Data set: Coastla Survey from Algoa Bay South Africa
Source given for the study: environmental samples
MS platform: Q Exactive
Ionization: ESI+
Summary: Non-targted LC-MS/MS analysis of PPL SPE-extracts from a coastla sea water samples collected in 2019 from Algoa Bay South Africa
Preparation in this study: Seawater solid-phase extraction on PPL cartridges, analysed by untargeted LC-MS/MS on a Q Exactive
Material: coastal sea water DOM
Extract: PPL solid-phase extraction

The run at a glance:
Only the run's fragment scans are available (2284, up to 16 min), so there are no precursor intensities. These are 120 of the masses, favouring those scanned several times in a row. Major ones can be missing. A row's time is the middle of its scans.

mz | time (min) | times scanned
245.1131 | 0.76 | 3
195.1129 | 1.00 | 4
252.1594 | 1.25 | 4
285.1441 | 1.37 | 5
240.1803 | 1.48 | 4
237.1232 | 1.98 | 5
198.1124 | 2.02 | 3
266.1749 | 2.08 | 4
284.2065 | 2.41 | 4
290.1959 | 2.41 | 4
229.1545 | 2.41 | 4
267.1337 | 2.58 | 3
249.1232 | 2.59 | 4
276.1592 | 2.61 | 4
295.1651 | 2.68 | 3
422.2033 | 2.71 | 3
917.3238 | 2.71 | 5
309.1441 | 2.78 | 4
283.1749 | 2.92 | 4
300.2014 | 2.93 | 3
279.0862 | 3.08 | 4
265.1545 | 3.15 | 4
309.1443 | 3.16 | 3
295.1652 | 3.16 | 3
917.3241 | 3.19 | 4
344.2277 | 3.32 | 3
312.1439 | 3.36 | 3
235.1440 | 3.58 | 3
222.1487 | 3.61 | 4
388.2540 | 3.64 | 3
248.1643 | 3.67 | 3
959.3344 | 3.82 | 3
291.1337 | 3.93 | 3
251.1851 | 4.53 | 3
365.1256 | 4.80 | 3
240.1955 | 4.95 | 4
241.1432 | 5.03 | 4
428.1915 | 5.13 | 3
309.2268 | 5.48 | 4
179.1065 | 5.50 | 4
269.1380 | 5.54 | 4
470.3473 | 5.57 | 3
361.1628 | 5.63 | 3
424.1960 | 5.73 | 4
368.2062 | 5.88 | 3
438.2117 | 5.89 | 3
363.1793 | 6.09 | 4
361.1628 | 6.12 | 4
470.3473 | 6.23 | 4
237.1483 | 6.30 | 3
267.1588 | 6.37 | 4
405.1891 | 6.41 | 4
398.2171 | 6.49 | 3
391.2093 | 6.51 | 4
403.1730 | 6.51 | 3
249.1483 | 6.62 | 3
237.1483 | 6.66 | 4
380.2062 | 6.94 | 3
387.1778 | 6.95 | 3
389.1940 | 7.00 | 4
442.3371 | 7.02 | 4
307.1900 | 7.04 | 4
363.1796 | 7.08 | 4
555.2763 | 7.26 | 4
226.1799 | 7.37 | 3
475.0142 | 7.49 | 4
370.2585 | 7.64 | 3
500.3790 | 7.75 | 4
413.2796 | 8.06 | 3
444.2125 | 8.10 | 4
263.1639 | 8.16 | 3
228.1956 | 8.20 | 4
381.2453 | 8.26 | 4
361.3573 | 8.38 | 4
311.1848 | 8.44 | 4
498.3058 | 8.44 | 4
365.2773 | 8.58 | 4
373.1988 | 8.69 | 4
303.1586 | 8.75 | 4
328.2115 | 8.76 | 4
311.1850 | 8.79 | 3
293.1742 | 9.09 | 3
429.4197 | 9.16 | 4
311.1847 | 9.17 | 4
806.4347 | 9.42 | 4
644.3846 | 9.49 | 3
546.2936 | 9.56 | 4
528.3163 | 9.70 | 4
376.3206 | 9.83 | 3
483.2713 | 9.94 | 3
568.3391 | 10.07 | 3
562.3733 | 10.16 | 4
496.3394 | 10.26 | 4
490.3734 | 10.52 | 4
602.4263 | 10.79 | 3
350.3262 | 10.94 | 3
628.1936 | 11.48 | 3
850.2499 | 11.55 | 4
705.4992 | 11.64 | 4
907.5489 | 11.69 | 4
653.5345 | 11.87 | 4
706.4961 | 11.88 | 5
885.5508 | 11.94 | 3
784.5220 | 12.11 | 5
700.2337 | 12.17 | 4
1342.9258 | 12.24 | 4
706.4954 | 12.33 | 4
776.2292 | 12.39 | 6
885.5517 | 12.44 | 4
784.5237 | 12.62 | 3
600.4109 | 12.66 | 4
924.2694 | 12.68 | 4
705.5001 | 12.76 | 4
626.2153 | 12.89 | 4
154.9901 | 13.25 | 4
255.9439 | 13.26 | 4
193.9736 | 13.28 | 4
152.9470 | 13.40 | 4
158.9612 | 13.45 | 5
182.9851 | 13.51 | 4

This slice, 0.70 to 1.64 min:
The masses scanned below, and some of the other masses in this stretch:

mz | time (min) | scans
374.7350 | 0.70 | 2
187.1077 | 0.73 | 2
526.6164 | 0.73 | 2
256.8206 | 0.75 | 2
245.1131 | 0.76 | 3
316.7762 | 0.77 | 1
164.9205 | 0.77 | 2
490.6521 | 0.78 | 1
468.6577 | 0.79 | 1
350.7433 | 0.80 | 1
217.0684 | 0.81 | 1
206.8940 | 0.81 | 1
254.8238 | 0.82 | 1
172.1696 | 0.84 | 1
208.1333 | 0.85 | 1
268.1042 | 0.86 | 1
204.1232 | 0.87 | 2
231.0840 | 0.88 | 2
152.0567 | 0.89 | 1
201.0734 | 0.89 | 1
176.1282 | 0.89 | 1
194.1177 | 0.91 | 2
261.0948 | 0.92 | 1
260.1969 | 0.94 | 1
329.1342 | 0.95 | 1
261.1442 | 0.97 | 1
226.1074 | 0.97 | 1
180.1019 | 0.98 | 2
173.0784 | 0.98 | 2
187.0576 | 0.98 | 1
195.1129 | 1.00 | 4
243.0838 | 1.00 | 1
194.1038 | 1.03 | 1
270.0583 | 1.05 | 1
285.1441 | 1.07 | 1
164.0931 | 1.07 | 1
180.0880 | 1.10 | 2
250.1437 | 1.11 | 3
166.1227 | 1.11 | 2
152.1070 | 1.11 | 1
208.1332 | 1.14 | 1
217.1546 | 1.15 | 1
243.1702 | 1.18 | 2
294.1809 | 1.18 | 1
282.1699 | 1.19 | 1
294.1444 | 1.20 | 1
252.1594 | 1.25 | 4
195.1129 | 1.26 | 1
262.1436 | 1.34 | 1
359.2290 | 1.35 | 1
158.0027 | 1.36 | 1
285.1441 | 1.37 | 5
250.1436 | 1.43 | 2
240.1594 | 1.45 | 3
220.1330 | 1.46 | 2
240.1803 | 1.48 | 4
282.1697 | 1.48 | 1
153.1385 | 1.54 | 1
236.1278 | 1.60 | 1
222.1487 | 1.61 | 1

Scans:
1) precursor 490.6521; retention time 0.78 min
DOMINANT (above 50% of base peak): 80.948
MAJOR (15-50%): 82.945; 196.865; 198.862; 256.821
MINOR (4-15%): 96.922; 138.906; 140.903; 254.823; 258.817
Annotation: Likely inorganic or metal-containing ion. Estimated probability 0.80.

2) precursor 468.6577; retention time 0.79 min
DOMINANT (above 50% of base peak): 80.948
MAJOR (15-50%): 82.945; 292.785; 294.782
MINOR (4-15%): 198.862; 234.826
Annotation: Likely inorganic or metal-containing ion. Estimated probability 0.80.

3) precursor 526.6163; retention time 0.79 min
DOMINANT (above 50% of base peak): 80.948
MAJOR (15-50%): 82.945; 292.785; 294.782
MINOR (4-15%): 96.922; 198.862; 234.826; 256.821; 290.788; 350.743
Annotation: Likely inorganic or metal-containing ion. Estimated probability 0.80.

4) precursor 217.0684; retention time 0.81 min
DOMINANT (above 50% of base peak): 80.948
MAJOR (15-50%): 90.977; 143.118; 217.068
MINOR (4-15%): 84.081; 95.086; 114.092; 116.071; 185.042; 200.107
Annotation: Likely inorganic or metal-containing ion. Estimated probability 0.80.

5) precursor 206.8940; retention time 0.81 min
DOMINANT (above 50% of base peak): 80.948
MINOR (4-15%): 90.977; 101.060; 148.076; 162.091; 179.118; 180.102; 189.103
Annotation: Likely salt cluster ion: CHO2Cl2Na4+. Estimated probability 0.95.

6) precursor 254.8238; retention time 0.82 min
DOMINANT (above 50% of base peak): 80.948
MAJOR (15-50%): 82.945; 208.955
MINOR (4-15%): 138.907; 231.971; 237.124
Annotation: Likely inorganic or metal-containing ion. Estimated probability 0.80.

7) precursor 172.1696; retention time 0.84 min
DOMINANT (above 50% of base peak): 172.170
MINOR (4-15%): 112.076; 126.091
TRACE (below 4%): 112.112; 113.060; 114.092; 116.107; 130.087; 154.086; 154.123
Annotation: Tentative composition C10H22NO+. A better scan would help confirm this.

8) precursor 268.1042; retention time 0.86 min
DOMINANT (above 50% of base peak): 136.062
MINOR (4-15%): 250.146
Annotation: Tentative composition C10H14N5O4+. A better scan would help confirm this. Estimated probability 0.70.
Peaks: 136.062: C5H6N5+

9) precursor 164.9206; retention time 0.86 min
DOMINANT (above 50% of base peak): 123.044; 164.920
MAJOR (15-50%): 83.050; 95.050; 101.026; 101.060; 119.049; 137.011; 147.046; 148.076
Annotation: No confident formula. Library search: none.

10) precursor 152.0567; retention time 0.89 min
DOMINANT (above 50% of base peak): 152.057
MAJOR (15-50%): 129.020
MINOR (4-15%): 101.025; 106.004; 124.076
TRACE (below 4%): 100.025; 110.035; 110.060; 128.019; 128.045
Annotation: Ion formula C5H6N5O+; adduct and structure open.

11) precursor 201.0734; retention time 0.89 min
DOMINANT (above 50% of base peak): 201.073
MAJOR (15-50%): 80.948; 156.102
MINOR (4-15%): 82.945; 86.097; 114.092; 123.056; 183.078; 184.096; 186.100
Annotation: Small ions: 123.056 C6H7N2O+. No confident formula. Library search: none.

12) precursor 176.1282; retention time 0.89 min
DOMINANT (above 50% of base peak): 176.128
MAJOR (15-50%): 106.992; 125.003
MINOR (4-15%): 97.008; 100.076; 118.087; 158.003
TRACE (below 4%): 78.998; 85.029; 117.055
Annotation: Ion formula C8H18NO3+; adduct and structure open. A better scan would help confirm this.

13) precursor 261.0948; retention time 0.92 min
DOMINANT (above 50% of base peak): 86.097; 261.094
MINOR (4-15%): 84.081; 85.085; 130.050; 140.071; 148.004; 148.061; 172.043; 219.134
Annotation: Small ions: 140.071 C7H10NO2+, 130.050 C5H8NO3+, 86.097 C5H12N+, 84.081 C5H10N+. No confident formula. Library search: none.

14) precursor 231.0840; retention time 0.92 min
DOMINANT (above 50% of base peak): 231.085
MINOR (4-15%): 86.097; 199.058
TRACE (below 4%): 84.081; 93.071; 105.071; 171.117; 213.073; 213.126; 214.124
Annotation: Mass differences fit H2O to 213.073, CH4O to 199.058. Small ions: 171.117 C13H15+, 84.081 C5H10N+. No confident formula. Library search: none.

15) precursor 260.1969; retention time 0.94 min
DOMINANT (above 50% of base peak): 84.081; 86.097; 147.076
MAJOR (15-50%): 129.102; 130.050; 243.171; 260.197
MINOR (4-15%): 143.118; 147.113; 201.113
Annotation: Likely formula C12H25N3O3 ([M+H]+, ion C12H26N3O3+). Estimated probability 0.98. Class: Carboxylic acids and derivatives.
Possible structures for C12H25N3O3 [M+H]+ (probability): Lysyl-Isoleucine, CCC(C)C(NC(=O)C(N)CCCCN)C(=O)O 0.09; isoleucyl-lysine, CCC(C)C(N)C(=O)NC(CCCCN)C(=O)O 0.05; H-Lys-Leu-OH, CC(C)CC(NC(=O)C(N)CCCCN)C(=O)O 0.05; 6-amino-2-(2-aminohexanoylamino)hexanoic acid, CCCCC(N)C(=O)NC(CCCCN)C(=O)O 0.03; none of these 0.78
Peaks: 260.197: precursor; 243.171: C12H23N2O3+; 147.113: C6H15N2O2+; 147.076: C5H11N2O3+; 143.118: C7H15N2O+; 130.050: C5H8NO3+; 129.102: C6H13N2O+; 86.097: C5H12N+; 84.081: C5H10N+

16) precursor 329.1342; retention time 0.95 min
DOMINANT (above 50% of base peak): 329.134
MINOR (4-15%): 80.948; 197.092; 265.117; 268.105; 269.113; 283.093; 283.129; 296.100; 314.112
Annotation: Likely formula C14H20N2O7 ([M+H]+, ion C14H21N2O7+). Estimated probability 0.90. Class: Carboxylic acids and derivatives.
Possible structures for C14H20N2O7 [M+H]+ (probability): CC=C(NC1=C(OC)C(=NCC(=O)O)CC(O)(CO)C1)C(=O)O 0.34; COC1=C(NCC(=O)O)CC(=CO)C=C1NC(C(=O)O)C(C)O 0.07; none of these 0.59
Peaks: 329.134: precursor; 314.112: C13H18N2O7+•; 296.100: C13H16N2O6+•; 283.129: C13H19N2O5+; 283.093: C12H15N2O6+; 269.113: C12H17N2O5+; 268.105: C12H16N2O5+•; 197.092: C9H13N2O3+

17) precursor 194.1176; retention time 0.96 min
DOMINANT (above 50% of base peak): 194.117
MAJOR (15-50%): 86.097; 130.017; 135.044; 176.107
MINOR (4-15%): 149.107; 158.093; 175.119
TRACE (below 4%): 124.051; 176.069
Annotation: Likely formula C11H15NO2 ([M+H]+, ion C11H16NO2+). Estimated probability 0.81.
Peaks: 194.117: precursor; 176.107: C11H14NO+; 135.044: C8H7O2+; 86.097: C5H12N+

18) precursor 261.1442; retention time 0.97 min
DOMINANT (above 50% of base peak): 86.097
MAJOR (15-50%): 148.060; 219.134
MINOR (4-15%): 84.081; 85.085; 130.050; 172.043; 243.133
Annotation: Tentatively Isoleucylglutamate, CCC(C)C(N)C(=O)NC(CCC(=O)O)C(=O)O or a related isomer (C11H20N2O5, [M+H]+). Estimated probability 0.50. Class: Carboxylic acids and derivatives.
Peaks: 219.134: C9H19N2O4+; 148.060: C5H10NO4+; 130.050: C5H8NO3+; 86.097: C5H12N+; 84.081: C5H10N+

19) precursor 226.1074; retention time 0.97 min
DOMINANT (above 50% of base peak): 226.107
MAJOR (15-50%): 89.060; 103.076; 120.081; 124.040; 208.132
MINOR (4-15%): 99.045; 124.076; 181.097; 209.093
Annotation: Tentative composition C11H16NO4+. Estimated probability 0.83.
Peaks: 226.107: precursor; 124.076: C7H10NO+; 124.040: C6H6NO2+; 120.081: C8H10N+; 103.076: C5H11O2+; 99.045: C5H7O2+; 89.060: C4H9O2+

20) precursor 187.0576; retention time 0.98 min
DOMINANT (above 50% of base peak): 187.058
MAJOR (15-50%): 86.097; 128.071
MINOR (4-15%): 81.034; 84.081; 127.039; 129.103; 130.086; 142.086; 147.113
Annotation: No confident formula. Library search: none.

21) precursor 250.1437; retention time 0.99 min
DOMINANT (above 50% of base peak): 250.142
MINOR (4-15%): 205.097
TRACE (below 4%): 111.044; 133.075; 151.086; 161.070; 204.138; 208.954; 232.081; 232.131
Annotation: Mass differences fit CH2O2 to 204.138. No confident formula. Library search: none.

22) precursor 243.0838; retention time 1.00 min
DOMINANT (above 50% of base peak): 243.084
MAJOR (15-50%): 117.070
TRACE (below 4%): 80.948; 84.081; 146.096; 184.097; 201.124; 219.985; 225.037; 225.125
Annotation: Small ions: 117.070 C9H9+. No confident formula. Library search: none.

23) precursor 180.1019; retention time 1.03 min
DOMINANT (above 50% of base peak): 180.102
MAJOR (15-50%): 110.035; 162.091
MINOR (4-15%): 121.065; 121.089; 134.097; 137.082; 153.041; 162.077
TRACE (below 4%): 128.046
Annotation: Likely formula C10H13NO2 ([M+H]+, ion C10H14NO2+).

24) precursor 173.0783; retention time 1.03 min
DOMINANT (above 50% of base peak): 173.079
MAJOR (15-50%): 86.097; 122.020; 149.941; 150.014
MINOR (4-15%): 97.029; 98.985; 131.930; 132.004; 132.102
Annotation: Small ions: 97.029 C5H5O2+. No confident formula. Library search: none.

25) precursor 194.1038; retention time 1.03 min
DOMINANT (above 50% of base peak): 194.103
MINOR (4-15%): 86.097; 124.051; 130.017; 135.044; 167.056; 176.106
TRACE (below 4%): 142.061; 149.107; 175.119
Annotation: Tentative composition C8H12N5O+.

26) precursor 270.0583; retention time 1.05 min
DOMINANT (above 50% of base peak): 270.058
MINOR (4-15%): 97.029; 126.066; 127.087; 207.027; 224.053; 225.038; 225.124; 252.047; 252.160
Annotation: Mass differences fit H2O to 252.047, CH3NO to 225.038, CH2O2 to 224.053. Small ions: 97.029 C5H5O2+. No confident formula. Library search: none.

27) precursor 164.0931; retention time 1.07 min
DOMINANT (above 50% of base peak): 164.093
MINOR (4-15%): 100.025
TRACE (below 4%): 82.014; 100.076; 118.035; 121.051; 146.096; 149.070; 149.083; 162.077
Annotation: Ion formula C7H10N5+; adduct and structure open.

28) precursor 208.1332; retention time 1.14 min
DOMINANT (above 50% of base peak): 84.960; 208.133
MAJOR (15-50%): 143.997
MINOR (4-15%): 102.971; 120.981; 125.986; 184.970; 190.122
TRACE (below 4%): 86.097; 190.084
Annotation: Tentative composition C12H18NO2+. This spectrum alone may not be enough to confirm it.

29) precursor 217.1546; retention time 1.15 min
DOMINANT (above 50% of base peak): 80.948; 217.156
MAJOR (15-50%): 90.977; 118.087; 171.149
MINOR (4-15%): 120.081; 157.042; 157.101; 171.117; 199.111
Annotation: Likely formula C10H20N2O3 ([M+H]+, ion C10H21N2O3+).

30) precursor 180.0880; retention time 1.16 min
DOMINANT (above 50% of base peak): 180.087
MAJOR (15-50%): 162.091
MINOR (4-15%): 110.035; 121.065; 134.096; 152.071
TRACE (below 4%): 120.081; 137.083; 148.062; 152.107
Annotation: Likely formula C7H9N5O ([M+H]+, ion C7H10N5O+).

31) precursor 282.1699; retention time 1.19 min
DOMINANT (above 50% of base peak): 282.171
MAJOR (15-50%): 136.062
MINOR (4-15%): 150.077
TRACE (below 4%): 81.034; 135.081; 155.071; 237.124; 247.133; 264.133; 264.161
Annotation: Ion formula C15H24NO4+; adduct and structure open. A better scan would help confirm this.

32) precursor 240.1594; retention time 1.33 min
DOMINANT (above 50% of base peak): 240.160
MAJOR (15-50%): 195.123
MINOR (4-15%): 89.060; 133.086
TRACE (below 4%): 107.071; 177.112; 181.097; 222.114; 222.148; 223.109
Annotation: Tentative composition C13H22NO3+. A better scan would help confirm this.

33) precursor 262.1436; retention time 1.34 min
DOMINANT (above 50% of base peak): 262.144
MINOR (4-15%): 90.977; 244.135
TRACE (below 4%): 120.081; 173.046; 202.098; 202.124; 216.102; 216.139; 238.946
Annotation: Tentative composition C15H20NO3+. Estimated probability 0.87.
Peaks: 262.144: precursor; 244.135: C15H18NO2+; 216.139: C14H18NO+; 216.102: C13H14NO2+; 202.124: C13H16NO+; 120.081: C8H10N+

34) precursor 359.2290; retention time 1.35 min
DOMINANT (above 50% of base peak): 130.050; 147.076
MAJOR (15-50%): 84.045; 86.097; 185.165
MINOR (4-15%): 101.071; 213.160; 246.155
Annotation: Likely formula C16H30N4O5 ([M+H]+, ion C16H31N4O5+). Estimated probability 0.95. Class: Polypeptides.
Possible structures for C16H30N4O5 [M+H]+ (probability): Val-Leu-Gln, CC(C)CC(NC(=O)C(N)C(C)C)C(=O)NC(CCC(N)=O)C(=O)O 0.21; Val-Ile-Gln, CCC(C)C(NC(=O)C(N)C(C)C)C(=O)NC(CCC(N)=O)C(=O)O 0.12; none of these 0.67
Peaks: 213.160: C11H21N2O2+; 185.165: C10H21N2O+; 147.076: C5H11N2O3+; 130.050: C5H8NO3+; 101.071: C4H9N2O+; 86.097: C5H12N+; 84.045: C4H6NO+

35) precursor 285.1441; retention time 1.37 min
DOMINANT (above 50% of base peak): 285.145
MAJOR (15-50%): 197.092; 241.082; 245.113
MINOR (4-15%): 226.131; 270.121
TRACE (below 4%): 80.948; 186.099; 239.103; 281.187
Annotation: Likely formula C13H20N2O5 ([M+H]+, ion C13H21N2O5+). Estimated probability 0.87. Class: Carboxylic acids and derivatives.
Possible structures for C13H20N2O5 [M+H]+ (probability): Palythene, CC=CNC1=C(OC)C(=NCC(=O)O)CC(O)(CO)C1 0.48; none of these 0.52
Peaks: 285.145: precursor; 270.121: C12H18N2O5+•; 245.113: C10H17N2O5+; 241.082: C10H13N2O5+; 239.103: C11H15N2O4+; 226.131: C11H18N2O3+•; 197.092: C9H13N2O3+

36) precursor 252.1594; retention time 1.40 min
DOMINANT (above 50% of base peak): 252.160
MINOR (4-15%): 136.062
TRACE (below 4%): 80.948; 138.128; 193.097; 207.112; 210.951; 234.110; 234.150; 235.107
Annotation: Tentative composition C14H22NO3+. A better scan would help confirm this.

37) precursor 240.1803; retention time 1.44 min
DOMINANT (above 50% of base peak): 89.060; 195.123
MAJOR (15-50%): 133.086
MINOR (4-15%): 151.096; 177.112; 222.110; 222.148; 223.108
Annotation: [M+NH4]+ of C10H22O5, probably 3,6,9,12-Tetraoxatetradecan-1-ol, CCOCCOCCOCCOCCO. Estimated probability 0.72. Class: Organooxygen compounds.
Possible structures for C10H22O5 [M+NH4]+ (probability): 3,6,9,12-Tetraoxatetradecan-1-ol, CCOCCOCCOCCOCCO 0.72; none of these 0.28
Peaks: 195.123: C8H19O5+; 177.112: C8H17O4+; 151.096: C6H15O4+ (piece *OCCOCCOCCO); 89.060: C4H9O2+

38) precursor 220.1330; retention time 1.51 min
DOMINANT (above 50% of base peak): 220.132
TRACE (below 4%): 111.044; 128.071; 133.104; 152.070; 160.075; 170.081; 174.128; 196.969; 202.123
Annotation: Likely formula C13H17NO2 ([M+H]+, ion C13H18NO2+). Estimated probability 0.75.
Peaks: 220.132: precursor; 202.123: C13H16NO+; 174.128: C12H16N+; 152.070: C8H10NO2+; 128.071: C6H10NO2+; 111.044: C6H7O2+

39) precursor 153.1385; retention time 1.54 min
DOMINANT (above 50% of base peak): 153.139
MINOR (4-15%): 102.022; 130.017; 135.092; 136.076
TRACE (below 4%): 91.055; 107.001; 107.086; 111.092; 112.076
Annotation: Tentative composition C9H17N2+. This spectrum alone may not be enough to confirm it.

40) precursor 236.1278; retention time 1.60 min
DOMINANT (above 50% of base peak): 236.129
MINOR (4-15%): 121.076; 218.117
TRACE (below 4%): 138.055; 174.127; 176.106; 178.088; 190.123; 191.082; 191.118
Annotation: Tentative composition C13H18NO3+.

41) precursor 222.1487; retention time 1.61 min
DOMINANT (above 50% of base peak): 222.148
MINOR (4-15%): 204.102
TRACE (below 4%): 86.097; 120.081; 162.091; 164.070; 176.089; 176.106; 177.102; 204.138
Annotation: Tentative composition C13H20NO2+.

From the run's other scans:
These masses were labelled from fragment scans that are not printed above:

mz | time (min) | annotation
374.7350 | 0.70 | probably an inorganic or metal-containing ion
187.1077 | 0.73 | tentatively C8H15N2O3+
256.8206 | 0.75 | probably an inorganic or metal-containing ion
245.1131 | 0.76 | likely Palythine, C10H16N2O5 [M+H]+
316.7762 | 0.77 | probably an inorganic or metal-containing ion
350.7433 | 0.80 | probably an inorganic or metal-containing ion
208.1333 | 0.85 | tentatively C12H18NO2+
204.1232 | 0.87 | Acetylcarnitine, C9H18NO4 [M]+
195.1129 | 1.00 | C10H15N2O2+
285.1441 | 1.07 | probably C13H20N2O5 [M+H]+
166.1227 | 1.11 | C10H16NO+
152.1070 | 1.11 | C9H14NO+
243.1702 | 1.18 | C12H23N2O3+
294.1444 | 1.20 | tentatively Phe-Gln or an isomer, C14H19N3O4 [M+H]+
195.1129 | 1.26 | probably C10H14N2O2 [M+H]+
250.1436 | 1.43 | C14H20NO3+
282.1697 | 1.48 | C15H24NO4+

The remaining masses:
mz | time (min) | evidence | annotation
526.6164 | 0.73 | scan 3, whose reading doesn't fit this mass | unlabelled
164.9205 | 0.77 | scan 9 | unlabelled
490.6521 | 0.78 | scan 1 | probably an inorganic or metal-containing ion
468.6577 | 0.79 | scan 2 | probably an inorganic or metal-containing ion
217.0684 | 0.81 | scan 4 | probably an inorganic or metal-containing ion
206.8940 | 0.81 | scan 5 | probably a salt cluster ion
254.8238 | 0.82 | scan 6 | probably an inorganic or metal-containing ion
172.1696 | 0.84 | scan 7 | tentatively C10H22NO+
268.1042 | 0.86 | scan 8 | tentatively C10H14N5O4+
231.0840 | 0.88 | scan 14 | unlabelled
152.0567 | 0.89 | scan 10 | probably C5H6N5O+
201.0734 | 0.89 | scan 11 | unlabelled
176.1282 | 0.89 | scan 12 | probably C8H18NO3+
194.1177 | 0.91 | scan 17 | probably C11H15NO2 [M+H]+
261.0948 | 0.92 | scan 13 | unlabelled
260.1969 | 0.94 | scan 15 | probably C12H25N3O3 [M+H]+
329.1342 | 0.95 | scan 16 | probably C14H20N2O7 [M+H]+
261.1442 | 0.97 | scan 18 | tentatively Isoleucylglutamate or an isomer, C11H20N2O5 [M+H]+
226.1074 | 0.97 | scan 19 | tentatively C11H16NO4+
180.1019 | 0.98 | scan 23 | probably C10H13NO2 [M+H]+
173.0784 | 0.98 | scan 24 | unlabelled
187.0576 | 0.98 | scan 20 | unlabelled
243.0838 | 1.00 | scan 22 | unlabelled
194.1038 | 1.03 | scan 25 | tentatively C8H12N5O+
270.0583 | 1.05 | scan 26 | unlabelled
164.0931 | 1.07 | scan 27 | probably C7H10N5+
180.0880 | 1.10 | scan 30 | probably C7H9N5O [M+H]+
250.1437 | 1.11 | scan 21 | unlabelled
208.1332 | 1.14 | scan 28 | tentatively C12H18NO2+
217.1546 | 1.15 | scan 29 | probably C10H20N2O3 [M+H]+
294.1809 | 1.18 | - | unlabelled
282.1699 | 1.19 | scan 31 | probably C15H24NO4+
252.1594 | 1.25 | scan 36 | tentatively C14H22NO3+
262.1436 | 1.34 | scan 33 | tentatively C15H20NO3+
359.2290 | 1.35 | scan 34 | probably C16H30N4O5 [M+H]+
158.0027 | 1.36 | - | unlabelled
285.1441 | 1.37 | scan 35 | probably C13H20N2O5 [M+H]+
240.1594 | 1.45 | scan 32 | tentatively C13H22NO3+
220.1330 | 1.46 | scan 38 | probably C13H17NO2 [M+H]+
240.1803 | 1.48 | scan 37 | likely 3,6,9,12-Tetraoxatetradecan-1-ol, C10H22O5 [M+NH4]+, usually a lab contaminant
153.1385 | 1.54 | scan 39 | tentatively C9H17N2+
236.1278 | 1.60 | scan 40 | tentatively C13H18NO3+
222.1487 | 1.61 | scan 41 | tentatively C13H20NO2+